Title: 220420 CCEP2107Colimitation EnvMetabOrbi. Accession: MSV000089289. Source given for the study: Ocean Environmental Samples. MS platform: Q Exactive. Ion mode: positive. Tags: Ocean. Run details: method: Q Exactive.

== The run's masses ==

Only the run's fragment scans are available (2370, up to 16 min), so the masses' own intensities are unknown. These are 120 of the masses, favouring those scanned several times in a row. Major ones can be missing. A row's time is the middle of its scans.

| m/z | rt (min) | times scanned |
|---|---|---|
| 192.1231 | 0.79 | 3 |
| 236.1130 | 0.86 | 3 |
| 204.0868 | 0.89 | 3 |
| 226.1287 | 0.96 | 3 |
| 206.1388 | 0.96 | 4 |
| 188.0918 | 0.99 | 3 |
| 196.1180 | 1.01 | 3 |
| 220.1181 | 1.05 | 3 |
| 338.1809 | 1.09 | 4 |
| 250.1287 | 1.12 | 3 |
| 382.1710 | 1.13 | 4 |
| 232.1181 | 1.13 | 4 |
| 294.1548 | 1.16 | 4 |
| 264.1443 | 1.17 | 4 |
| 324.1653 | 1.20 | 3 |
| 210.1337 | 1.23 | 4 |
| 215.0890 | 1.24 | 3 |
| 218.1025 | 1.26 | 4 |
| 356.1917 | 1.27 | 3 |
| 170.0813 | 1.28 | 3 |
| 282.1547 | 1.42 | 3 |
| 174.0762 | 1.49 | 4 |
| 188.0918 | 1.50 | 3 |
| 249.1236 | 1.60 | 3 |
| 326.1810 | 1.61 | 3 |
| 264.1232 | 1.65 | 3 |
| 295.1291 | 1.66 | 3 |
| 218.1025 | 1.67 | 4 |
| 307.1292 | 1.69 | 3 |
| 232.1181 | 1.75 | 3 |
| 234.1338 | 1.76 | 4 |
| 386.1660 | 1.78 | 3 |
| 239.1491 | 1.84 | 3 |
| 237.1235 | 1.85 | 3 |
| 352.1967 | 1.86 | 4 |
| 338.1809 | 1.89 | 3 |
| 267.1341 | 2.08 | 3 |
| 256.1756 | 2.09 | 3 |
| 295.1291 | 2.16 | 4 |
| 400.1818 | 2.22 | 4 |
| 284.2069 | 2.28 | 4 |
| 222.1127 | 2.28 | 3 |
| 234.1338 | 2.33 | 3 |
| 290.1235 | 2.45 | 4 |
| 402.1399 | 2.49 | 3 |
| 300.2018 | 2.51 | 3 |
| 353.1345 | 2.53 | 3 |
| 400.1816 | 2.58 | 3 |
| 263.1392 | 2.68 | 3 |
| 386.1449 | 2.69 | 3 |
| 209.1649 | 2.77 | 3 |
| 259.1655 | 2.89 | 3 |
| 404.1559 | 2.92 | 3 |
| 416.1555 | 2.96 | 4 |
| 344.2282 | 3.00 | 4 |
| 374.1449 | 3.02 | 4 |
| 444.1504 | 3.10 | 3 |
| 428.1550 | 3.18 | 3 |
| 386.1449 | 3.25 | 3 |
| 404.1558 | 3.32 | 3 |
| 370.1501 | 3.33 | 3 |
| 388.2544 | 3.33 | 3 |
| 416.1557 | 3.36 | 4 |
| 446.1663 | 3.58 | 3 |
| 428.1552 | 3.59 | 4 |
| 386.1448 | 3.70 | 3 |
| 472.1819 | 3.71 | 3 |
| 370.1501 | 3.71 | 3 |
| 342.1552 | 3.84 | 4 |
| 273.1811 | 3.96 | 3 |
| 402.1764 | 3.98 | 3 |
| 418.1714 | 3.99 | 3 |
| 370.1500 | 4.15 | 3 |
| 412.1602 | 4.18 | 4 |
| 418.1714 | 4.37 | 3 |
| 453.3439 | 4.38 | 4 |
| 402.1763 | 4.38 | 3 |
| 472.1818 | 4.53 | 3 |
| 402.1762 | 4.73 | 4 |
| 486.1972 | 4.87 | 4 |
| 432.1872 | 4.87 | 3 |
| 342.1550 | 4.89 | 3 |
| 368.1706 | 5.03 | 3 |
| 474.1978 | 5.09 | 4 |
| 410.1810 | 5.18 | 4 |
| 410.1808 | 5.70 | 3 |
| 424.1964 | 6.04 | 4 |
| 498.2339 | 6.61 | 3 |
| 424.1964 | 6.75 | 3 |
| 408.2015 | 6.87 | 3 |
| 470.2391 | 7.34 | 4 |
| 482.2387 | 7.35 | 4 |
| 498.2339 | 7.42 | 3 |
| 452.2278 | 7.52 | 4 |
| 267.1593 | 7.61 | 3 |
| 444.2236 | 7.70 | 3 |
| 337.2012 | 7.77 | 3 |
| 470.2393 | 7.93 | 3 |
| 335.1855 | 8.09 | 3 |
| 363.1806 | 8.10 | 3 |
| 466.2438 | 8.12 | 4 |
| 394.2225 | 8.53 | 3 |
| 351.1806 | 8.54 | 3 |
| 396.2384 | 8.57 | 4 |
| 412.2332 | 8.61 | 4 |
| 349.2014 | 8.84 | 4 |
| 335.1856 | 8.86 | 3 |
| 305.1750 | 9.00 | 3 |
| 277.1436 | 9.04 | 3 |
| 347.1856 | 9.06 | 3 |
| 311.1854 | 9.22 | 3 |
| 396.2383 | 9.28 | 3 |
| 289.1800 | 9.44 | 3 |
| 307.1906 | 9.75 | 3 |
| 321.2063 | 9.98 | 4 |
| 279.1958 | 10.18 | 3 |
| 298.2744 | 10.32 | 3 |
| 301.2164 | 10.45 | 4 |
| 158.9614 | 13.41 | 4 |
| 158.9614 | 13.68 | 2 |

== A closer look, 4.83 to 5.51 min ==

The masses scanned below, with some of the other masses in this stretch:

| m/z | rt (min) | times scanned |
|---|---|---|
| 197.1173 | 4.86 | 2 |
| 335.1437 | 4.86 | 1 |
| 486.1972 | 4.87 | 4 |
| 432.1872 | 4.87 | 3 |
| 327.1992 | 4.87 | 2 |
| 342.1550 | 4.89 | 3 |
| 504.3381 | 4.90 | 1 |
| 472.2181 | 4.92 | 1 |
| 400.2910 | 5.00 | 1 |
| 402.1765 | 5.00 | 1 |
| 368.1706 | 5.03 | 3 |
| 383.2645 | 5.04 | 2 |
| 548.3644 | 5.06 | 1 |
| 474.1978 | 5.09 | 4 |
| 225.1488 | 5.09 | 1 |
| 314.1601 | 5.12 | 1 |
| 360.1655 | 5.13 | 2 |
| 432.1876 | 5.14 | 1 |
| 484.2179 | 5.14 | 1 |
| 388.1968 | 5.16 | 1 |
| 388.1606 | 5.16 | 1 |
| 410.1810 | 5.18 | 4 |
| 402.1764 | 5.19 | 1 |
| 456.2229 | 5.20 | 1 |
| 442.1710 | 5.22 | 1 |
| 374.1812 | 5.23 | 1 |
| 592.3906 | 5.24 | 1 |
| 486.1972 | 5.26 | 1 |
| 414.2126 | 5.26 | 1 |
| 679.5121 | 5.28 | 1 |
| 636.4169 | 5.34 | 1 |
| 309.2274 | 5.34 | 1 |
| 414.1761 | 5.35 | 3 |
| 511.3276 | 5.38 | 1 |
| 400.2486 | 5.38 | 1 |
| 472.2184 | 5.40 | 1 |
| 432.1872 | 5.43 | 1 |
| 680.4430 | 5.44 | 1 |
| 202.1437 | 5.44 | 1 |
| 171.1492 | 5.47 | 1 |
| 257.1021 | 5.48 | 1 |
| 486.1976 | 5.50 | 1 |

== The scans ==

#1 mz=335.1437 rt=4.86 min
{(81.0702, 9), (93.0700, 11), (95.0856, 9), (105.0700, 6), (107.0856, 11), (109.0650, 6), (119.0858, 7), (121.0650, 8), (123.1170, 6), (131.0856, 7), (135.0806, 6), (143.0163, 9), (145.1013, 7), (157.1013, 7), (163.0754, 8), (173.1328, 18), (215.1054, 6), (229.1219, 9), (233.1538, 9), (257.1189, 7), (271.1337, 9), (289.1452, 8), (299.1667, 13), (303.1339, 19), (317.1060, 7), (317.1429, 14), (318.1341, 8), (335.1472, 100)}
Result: Best ion formula, uncertain: C16H24NaO6+. Confidence 0.60.
Annotated peaks: 335.1472 C16H24NaO6+ (precursor); 233.1538 C15H21O2+; 229.1219 C15H17O2+; 215.1054 C12H16NaO2+; 173.1328 C13H17+; 163.0754 C10H11O2+; 157.1013 C12H13+; 145.1013 C11H13+; 135.0806 C9H11O+; 131.0856 C10H11+; 123.1170 C9H15+; 121.0650 C8H9O+; 119.0858 C9H11+; 109.0650 C7H9O+; 107.0856 C8H11+; 105.0700 C8H9+; 95.0856 C7H11+; 93.0700 C7H9+; 81.0702 C6H9+

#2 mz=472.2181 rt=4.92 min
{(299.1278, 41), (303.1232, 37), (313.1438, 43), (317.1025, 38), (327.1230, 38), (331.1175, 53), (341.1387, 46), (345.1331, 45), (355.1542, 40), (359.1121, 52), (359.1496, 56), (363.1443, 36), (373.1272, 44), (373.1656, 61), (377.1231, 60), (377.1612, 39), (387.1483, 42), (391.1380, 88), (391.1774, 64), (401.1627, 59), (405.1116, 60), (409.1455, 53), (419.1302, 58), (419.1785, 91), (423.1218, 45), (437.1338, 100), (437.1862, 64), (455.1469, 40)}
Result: The ion is C22H34NO10+.

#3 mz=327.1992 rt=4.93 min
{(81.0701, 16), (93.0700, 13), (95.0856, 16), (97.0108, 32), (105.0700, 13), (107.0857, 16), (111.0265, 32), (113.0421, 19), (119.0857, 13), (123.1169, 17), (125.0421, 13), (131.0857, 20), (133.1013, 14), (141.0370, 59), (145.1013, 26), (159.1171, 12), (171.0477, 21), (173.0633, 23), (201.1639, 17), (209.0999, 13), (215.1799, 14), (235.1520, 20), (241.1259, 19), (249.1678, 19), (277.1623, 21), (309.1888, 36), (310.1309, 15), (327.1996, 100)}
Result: The ion is C18H31O3S+. Confidence 0.95.
Annotated peaks: 327.1996 C18H31O3S+ (precursor); 309.1888 C18H29O2S+ (loss of H2O); 277.1623 C17H25OS+; 249.1678 C16H25S+ (loss of C2H6O3); 241.1259 C13H21O2S+ (loss of C5H10O); 235.1520 C15H23S+ (loss of C3H8O3); 215.1799 C16H23+; 209.0999 C12H17OS+; 201.1639 C15H21+; 173.0633 C8H13O2S+; 171.0477 C8H11O2S+; 159.1171 C12H15+; 145.1013 C11H13+; 141.0370 C7H9OS+; 133.1013 C10H13+; 131.0857 C10H11+; 125.0421 C7H9S+; 123.1169 C9H15+; 119.0857 C9H11+; 113.0421 C6H9S+; 111.0265 C6H7S+; 107.0857 C8H11+; 105.0700 C8H9+; 97.0108 C5H5S+; 95.0856 C7H11+; 93.0700 C7H9+; 81.0701 C6H9+

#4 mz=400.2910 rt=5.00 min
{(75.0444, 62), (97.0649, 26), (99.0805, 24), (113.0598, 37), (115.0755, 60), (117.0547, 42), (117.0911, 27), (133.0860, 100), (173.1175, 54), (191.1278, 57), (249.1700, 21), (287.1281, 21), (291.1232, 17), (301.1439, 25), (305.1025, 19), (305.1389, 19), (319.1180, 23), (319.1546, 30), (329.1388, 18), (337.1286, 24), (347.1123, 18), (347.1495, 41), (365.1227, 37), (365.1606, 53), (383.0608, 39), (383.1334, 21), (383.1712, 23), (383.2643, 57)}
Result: [M+NH4]+ of C18H38O8; a weak lead is CC(O)COC(C)COCC(COCC(C)OC(C)CO)OCC(C)O or something close to it. Some main peaks are unassigned, so the spectrum may be mixed.

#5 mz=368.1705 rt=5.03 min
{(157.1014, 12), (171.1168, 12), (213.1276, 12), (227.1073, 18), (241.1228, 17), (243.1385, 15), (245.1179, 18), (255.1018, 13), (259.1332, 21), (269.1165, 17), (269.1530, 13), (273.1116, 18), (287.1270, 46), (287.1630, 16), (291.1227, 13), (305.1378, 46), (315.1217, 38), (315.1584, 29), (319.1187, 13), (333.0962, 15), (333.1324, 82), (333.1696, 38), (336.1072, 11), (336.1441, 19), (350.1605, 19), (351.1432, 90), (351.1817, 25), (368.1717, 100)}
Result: The ion is C18H26NO7+.

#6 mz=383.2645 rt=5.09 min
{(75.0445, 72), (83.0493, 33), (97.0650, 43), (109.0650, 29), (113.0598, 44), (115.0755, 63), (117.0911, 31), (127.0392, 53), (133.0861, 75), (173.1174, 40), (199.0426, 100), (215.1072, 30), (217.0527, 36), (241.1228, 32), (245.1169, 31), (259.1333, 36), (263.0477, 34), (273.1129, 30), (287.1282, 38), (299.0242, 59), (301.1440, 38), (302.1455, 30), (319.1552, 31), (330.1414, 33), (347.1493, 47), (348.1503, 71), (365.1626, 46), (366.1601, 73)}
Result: Comes out with scan 4, and together they fit one molecule, C18H38O8, as [M+NH4]+ there and [M+H]+ here. The ion is then C18H39O8+.

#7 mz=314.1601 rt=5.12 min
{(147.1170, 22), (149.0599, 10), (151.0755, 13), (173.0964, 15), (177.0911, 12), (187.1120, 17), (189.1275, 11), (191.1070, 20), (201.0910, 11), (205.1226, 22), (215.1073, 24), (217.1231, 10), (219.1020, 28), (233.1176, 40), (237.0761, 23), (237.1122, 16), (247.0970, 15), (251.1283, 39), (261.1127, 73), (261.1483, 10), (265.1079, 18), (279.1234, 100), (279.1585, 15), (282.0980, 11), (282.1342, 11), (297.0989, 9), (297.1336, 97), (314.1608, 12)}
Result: C15H24NO6+; most likely C15H20O6 as [M+NH4]+. No structure assigned. Confidence 0.98.
Annotated peaks: 314.1608 C15H24NO6+ (precursor); 297.1336 C15H21O6+ (loss of NH3); 282.1342 C14H20NO5+ (loss of CH4O); 279.1234 C15H19O5+ (loss of H2O + NH3); 265.1079 C14H17O5+; 261.1127 C15H17O4+ (loss of 2 H2O + NH3); 251.1283 C14H19O4+ (loss of CH5NO2); 247.0970 C14H15O4+; 237.1122 C13H17O4+ (loss of C2H7NO2); 237.0761 C12H13O5+; 233.1176 C14H17O3+; 219.1020 C13H15O3+; 217.1231 C14H17O2+; 215.1073 C14H15O2+; 205.1226 C13H17O2+; 201.0910 C13H13O2+; 191.1070 C12H15O2+; 189.1275 C13H17O+; 187.1120 C13H15O+; 177.0911 C11H13O2+; 173.0964 C12H13O+; 151.0755 C9H11O2+; 149.0599 C9H9O2+; 147.1170 C11H15+

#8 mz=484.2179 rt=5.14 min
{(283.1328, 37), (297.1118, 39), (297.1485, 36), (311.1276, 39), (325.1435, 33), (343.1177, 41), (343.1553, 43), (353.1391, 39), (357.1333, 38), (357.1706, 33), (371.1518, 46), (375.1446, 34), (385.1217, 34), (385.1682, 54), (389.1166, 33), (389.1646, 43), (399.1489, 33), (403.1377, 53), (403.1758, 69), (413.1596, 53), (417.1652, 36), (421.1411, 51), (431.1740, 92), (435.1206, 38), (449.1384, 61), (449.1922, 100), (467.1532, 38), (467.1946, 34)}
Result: C23H34NO10+; most likely C23H30O10 as [M+NH4]+. No structure assigned.

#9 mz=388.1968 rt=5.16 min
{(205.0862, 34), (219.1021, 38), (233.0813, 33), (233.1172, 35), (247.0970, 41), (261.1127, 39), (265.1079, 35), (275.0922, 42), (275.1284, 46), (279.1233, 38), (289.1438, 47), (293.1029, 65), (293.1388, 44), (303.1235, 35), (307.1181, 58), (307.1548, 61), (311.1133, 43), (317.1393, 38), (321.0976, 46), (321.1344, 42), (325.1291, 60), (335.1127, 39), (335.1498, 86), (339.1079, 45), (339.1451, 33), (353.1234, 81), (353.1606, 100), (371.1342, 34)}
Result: C18H30NO8+; most likely C18H26O8 as [M+NH4]+. No structure assigned. Confidence 0.96.
Annotated peaks: 353.1606 C18H25O7+ (loss of H2O + NH3); 339.1451 C17H23O7+; 335.1498 C18H23O6+ (loss of 2 H2O + NH3); 325.1291 C16H21O7+; 321.1344 C17H21O6+; 317.1393 C18H21O5+; 311.1133 C15H19O7+; 307.1548 C17H23O5+; 307.1181 C16H19O6+; 303.1235 C17H19O5+; 293.1388 C16H21O5+; 293.1029 C15H17O6+; 289.1438 C17H21O4+; 279.1233 C15H19O5+; 275.1284 C16H19O4+; 275.0922 C15H15O5+; 261.1127 C15H17O4+; 205.0862 C12H13O3+

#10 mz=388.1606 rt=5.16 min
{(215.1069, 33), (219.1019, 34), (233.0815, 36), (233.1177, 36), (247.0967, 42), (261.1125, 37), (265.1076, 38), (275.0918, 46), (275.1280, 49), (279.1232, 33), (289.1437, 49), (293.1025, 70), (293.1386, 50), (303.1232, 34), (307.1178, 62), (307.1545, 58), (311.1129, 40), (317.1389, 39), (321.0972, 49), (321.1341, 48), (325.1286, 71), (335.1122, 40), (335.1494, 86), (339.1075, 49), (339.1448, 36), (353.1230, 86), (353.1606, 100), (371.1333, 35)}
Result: C17H26NO9+; most likely C17H22O9 as [M+NH4]+. No structure assigned. Confidence 0.98. Class: Prenol lipids.
Annotated peaks: 371.1333 C17H23O9+ (loss of NH3); 353.1230 C17H21O8+ (loss of H2O + NH3); 339.1075 C16H19O8+; 335.1122 C17H19O7+ (loss of 2 H2O + NH3); 325.1286 C16H21O7+ (loss of CH5NO2); 321.0972 C16H17O7+; 311.1129 C15H19O7+ (loss of C2H7NO2); 307.1178 C16H19O6+; 293.1386 C16H21O5+ (loss of CH5NO4); 293.1025 C15H17O6+; 279.1232 C15H19O5+; 275.1280 C16H19O4+; 275.0918 C15H15O5+; 265.1076 C14H17O5+; 261.1125 C15H17O4+; 247.0967 C14H15O4+; 233.1177 C14H17O3+; 219.1019 C13H15O3+; 215.1069 C14H15O2+

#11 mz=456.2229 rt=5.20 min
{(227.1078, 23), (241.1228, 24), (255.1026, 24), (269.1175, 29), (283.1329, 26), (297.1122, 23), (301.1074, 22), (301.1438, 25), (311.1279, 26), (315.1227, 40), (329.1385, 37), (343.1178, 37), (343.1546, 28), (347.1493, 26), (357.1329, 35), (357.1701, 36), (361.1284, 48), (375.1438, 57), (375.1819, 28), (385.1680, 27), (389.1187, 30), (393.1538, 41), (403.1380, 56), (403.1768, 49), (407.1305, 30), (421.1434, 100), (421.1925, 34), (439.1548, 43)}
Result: C22H34NO9+; most likely C22H30O9 as [M+NH4]+. No structure assigned. Confidence 0.96.
Annotated peaks: 403.1768 C22H27O7+ (loss of 2 H2O + NH3); 393.1538 C20H25O8+; 375.1819 C21H27O6+; 375.1438 C20H23O7+; 361.1284 C19H21O7+; 357.1701 C21H25O5+; 357.1329 C20H21O6+; 347.1493 C19H23O6+; 343.1546 C20H23O5+; 343.1178 C19H19O6+; 329.1385 C19H21O5+; 311.1279 C19H19O4+; 241.1228 C16H17O2+; 227.1078 C15H15O2+

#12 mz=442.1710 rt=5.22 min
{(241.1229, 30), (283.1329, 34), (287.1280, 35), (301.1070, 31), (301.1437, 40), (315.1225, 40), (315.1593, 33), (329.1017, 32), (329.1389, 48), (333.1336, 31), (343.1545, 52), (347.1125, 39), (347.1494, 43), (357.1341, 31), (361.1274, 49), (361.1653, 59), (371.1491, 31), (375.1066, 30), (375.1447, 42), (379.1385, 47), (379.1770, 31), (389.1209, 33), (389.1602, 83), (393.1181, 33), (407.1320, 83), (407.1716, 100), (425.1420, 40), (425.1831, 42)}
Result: C20H28NO10+; most likely C20H24O10 as [M+NH4]+. No structure assigned. Confidence 0.95.
Annotated peaks: 393.1181 C19H21O9+; 379.1385 C19H23O8+ (loss of CH5NO2); 347.1494 C19H23O6+ (loss of CH5NO4); 347.1125 C18H19O7+; 333.1336 C18H21O6+; 329.1389 C19H21O5+; 329.1017 C18H17O6+; 315.1593 C19H23O4+; 315.1225 C18H19O5+; 301.1437 C18H21O4+; 301.1070 C17H17O5+; 287.1280 C17H19O4+; 283.1329 C18H19O3+; 241.1229 C16H17O2+

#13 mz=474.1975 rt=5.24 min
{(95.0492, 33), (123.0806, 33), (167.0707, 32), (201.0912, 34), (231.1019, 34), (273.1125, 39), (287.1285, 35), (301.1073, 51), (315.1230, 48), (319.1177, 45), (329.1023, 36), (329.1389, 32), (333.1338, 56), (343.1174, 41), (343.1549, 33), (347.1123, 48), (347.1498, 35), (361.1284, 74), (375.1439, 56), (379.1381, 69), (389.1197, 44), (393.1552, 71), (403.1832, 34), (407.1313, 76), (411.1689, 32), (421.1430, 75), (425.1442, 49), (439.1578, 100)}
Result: The ion is C21H32NO11+. Confidence 0.97.
Annotated peaks: 425.1442 C20H25O10+; 403.1832 C18H29NO9+•; 393.1552 C20H25O8+; 379.1381 C19H23O8+; 375.1439 C20H23O7+; 361.1284 C19H21O7+; 347.1498 C19H23O6+; 347.1123 C18H19O7+; 343.1549 C20H23O5+; 343.1174 C19H19O6+; 333.1338 C18H21O6+; 329.1389 C19H21O5+; 329.1023 C18H17O6+; 315.1230 C18H19O5+; 231.1019 C14H15O3+; 201.0912 C13H13O2+; 167.0707 C9H11O3+; 123.0806 C8H11O+; 95.0492 C6H7O+

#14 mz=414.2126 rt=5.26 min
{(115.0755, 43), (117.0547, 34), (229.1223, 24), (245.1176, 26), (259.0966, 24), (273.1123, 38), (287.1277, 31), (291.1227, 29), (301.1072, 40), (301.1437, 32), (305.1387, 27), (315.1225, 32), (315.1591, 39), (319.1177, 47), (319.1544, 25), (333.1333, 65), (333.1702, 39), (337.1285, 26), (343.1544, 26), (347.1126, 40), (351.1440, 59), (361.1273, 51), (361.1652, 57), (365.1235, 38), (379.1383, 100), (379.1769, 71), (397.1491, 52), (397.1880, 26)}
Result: C20H32NO8+; most likely C20H28O8 as [M+NH4]+. No structure assigned. Confidence 0.96.
Annotated peaks: 361.1652 C20H25O6+ (loss of 2 H2O + NH3); 351.1440 C18H23O7+; 343.1544 C20H23O5+; 337.1285 C17H21O7+; 333.1702 C19H25O5+; 333.1333 C18H21O6+; 319.1544 C18H23O5+; 319.1177 C17H19O6+; 315.1591 C19H23O4+; 315.1225 C18H19O5+; 305.1387 C17H21O5+; 301.1437 C18H21O4+; 301.1072 C17H17O5+; 287.1277 C17H19O4+; 117.0547 C5H9O3+; 115.0755 C6H11O2+

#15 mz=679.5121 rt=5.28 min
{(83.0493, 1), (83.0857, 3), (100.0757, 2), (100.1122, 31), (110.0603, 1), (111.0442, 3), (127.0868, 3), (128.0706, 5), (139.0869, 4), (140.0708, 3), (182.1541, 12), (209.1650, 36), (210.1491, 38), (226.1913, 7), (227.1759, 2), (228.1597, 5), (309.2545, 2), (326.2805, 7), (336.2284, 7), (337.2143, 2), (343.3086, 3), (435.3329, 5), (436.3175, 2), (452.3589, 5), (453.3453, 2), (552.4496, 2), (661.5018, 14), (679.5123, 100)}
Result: [M+H]+ of C36H66N6O6; a weak lead is O=C1CCCCC(=O)NCCCCCCNC(=O)CCCCC(=O)NCCCCCCNC(=O)CCCCC(=O)NCCCCCCN1 or something close to it. Confidence 0.51.
Candidates for C36H66N6O6 [M+H]+, with the chance of each: O=C1CCCCC(=O)NCCCCCCNC(=O)CCCCC(=O)NCCCCCCNC(=O)CCCCC(=O)NCCCCCCN1 35%; something else 65%
Annotated peaks: 679.5123 C36H67N6O6+ (precursor); 661.5018 C36H65N6O5+ (loss of H2O); 552.4496 C30H58N5O4+; 452.3589 C24H46N5O3+; 436.3175 C24H42N3O4+; 435.3329 C24H43N4O3+; 337.2143 C19H25N6+; 336.2284 C18H30N3O3+; 326.2805 C18H36N3O2+; 309.2545 C18H33N2O2+; 228.1597 C12H22NO3+; 227.1759 C12H23N2O2+; 226.1913 C12H24N3O+; 210.1491 C12H20NO2+; 209.1650 C12H21N2O+; 182.1541 C11H20NO+; 140.0708 C7H10NO2+; 139.0869 C7H11N2O+; 128.0706 C6H10NO2+; 127.0868 C6H11N2O+; 111.0442 C6H7O2+; 100.1122 C6H14N+; 83.0857 C6H11+

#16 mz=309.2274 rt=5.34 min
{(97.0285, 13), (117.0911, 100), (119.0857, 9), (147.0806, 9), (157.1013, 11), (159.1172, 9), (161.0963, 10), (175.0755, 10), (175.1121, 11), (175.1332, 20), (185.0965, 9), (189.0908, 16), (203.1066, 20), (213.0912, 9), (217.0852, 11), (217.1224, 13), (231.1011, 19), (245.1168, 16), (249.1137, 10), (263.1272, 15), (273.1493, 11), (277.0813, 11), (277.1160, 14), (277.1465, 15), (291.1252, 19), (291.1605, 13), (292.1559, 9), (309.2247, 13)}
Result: [M+H]+ of C15H32O6; a weak lead is PPG (5), CC(O)COC(C)COC(C)COC(C)COC(C)CO or something close to it. Some main peaks are unassigned, so the spectrum may be mixed.

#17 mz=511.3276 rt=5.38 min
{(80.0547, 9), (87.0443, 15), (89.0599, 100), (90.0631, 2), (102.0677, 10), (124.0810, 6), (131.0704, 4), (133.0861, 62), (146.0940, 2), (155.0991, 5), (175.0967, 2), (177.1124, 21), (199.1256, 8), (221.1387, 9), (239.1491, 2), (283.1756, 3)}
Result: Tentative formulas, best first: C28H47O8+, score 0.22. Small ions: 133.0861 C6H13O3+, 89.0599 C4H9O2+, 87.0443 C4H7O2+.

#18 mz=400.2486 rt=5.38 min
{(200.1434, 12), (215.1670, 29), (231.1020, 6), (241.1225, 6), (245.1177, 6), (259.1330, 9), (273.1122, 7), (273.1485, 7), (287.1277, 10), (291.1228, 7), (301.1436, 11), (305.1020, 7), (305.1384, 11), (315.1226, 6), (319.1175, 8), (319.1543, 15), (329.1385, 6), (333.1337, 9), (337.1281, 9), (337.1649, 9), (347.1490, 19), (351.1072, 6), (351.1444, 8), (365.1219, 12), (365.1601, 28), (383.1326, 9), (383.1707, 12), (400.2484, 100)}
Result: Best ion formula, uncertain: C24H34NO4+.

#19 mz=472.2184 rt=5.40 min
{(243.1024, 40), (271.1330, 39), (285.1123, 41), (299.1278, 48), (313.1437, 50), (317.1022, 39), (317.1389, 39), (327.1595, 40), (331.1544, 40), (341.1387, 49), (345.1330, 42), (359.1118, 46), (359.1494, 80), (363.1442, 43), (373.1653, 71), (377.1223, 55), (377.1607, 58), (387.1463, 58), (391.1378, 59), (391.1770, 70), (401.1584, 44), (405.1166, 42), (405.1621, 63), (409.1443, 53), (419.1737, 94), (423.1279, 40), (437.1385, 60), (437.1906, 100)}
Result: C22H34NO10+; most likely C22H30O10 as [M+NH4]+. No structure assigned.

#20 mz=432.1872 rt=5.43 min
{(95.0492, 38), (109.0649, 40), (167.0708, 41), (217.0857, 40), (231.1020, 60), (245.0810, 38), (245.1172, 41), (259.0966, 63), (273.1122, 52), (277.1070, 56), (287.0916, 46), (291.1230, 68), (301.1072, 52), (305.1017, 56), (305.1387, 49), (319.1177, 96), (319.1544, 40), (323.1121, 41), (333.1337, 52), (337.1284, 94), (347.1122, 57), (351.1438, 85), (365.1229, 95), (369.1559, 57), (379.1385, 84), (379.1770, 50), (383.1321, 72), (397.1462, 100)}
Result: C19H30NO10+; most likely C19H26O10 as [M+NH4]+. No structure assigned. Confidence 0.93.
Annotated peaks: 379.1385 C19H23O8+ (loss of 2 H2O + NH3); 369.1559 C18H25O8+ (loss of CH5NO2); 365.1229 C18H21O8+; 351.1438 C18H23O7+; 347.1122 C18H19O7+; 337.1284 C17H21O7+; 333.1337 C18H21O6+; 323.1121 C16H19O7+; 319.1544 C18H23O5+; 319.1177 C17H19O6+; 305.1387 C17H21O5+; 305.1017 C16H17O6+; 301.1072 C17H17O5+; 291.1230 C16H19O5+; 287.0916 C16H15O5+; 273.1122 C16H17O4+; 231.1020 C14H15O3+; 217.0857 C13H13O3+; 167.0708 C9H11O3+; 109.0649 C7H9O+; 95.0492 C6H7O+

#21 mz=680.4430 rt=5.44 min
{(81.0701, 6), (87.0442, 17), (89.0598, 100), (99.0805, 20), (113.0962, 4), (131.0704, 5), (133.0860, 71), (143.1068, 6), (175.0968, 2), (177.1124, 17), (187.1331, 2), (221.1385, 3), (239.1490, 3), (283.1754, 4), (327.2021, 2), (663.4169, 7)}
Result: C30H66NO15+; most likely C30H62O15 as [M+NH4]+. No structure assigned. Confidence 0.86.
Candidates for C30H62O15 [M+NH4]+, with the chance of each: CCOCCOCCOCCOCCOCCOCCOCCOCCOCCOCCOCCOCCOCCOCCO 43%; OCCOCCOCCOCCOCCOCCOCCCCOCCOCCOCCOCCOCCOCCOCCO 17%; something else 40%
Annotated peaks: 663.4169 C30H63O15+ (loss of NH3); 283.1754 C12H27O7+; 177.1124 C8H17O4+; 143.1068 C8H15O2+; 133.0860 C6H13O3+; 131.0704 C6H11O3+; 99.0805 C6H11O+; 89.0598 C4H9O2+; 87.0442 C4H7O2+; 81.0701 C6H9+

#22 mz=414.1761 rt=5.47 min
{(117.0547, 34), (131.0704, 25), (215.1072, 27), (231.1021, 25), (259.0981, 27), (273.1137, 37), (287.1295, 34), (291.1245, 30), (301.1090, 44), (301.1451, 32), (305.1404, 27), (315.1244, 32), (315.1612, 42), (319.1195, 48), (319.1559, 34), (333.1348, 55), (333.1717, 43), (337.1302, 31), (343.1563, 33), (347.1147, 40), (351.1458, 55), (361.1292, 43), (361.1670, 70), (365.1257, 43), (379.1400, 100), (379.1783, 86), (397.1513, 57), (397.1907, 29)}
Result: The ion is C19H28NO9+.

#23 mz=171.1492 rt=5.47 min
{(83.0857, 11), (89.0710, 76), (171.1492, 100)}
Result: C9H19N2O+; most likely C9H18N2O as [M+H]+. No structure assigned. Confidence 0.93.
Candidates for C9H18N2O [M+H]+, with the chance of each: 2-amino-N-cyclohexylpropanamide, CC(N)C(=O)NC1CCCCC1 8%; 2-(methylamino)-N-(1-methylcyclopentyl)acetamide, CNCC(=O)NC1(C)CCCC1 4%; 1-Cyclohexyl-3-ethylurea, CCNC(=O)NC1CCCCC1 4%; something else 84%
Annotated peaks: 171.1492 C9H19N2O+ (precursor); 89.0710 C3H9N2O+ (loss of C6H10); 83.0857 C6H11+ (loss of C3H8N2O)

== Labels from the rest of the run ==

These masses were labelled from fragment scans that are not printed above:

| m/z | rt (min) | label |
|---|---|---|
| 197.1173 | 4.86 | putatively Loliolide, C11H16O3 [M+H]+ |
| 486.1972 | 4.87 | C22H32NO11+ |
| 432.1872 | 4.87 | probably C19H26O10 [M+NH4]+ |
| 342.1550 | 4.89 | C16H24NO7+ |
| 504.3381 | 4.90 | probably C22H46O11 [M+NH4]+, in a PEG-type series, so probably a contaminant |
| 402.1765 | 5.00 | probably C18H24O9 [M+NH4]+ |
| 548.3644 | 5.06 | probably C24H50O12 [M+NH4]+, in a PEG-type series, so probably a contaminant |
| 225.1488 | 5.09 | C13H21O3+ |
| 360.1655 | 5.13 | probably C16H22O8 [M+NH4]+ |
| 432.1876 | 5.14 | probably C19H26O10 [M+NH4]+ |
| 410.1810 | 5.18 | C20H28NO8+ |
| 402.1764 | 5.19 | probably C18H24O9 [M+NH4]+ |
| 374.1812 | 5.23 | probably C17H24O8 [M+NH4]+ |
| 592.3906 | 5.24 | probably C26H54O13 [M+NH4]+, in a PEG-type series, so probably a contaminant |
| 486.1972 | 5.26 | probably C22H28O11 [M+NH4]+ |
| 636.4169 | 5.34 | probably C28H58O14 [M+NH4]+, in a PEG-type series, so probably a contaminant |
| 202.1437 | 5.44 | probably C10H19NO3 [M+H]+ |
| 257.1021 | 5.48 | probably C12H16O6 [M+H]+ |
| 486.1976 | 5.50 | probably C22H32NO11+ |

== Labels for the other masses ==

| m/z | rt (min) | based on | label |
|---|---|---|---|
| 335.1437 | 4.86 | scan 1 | tentatively C16H24NaO6+ |
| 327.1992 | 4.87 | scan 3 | C18H31O3S+ |
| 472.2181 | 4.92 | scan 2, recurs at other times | probably C22H34NO10+ (perhaps background, or a peak's tail) |
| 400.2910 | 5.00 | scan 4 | tentatively CC(O)COC(C)COCC(COCC(C)OC(C)CO)OCC(C)O or an isomer, C18H38O8 [M+NH4]+ (the spectrum may be mixed), usually a lab contaminant |
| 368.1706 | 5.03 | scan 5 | probably C18H26NO7+ |
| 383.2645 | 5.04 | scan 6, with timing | probably [M+H]+ of the molecule that gives 400.2910 (tentatively CC(O)COC(C)COCC(COCC(C)OC(C)CO)OCC(C)O or an isomer), usually a lab contaminant |
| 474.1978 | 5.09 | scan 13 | C21H32NO11+ |
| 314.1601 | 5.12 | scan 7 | probably C15H20O6 [M+NH4]+ |
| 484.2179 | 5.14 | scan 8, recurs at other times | probably C23H30O10 [M+NH4]+ (perhaps background, or a peak's tail) |
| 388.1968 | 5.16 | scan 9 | probably C18H26O8 [M+NH4]+ |
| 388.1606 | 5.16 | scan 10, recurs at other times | probably C17H22O9 [M+NH4]+ (perhaps background, or a peak's tail) |
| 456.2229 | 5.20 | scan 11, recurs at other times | probably C22H30O9 [M+NH4]+ (perhaps background, or a peak's tail) |
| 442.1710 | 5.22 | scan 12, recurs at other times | probably C20H24O10 [M+NH4]+ (perhaps background, or a peak's tail) |
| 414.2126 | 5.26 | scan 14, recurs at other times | probably C20H28O8 [M+NH4]+ (perhaps background, or a peak's tail) |
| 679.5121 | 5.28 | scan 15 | tentatively O=C1CCCCC(=O)NCCCCCCNC(=O)CCCCC(=O)NCCCCCCNC(=O)CCCCC(=O)NCCCCCCN1 or an isomer, C36H66N6O6 [M+H]+, usually a lab contaminant |
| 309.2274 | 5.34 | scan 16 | tentatively PPG (5) or an isomer, C15H32O6 [M+H]+ (the spectrum may be mixed), usually a lab contaminant |
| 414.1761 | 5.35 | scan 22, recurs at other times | probably C19H28NO9+ (perhaps background, or a peak's tail) |
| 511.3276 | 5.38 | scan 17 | no label |
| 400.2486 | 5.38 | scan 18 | tentatively C24H34NO4+ |
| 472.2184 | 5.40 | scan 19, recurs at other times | probably C22H30O10 [M+NH4]+ (perhaps background, or a peak's tail) |
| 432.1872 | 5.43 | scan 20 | probably C19H26O10 [M+NH4]+ |
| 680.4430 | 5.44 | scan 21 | probably C30H62O15 [M+NH4]+, in a PEG-type series, so probably a contaminant |
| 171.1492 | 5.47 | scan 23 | probably C9H18N2O [M+H]+ |

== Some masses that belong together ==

- At 5.00 min, 2 masses probably come from one molecule, tentatively CC(O)COC(C)COCC(COCC(C)OC(C)CO)OCC(C)O or an isomer (C18H38O8), usually a lab contaminant: 400.2910 [M+NH4]+ and 383.2645 [M+H]+.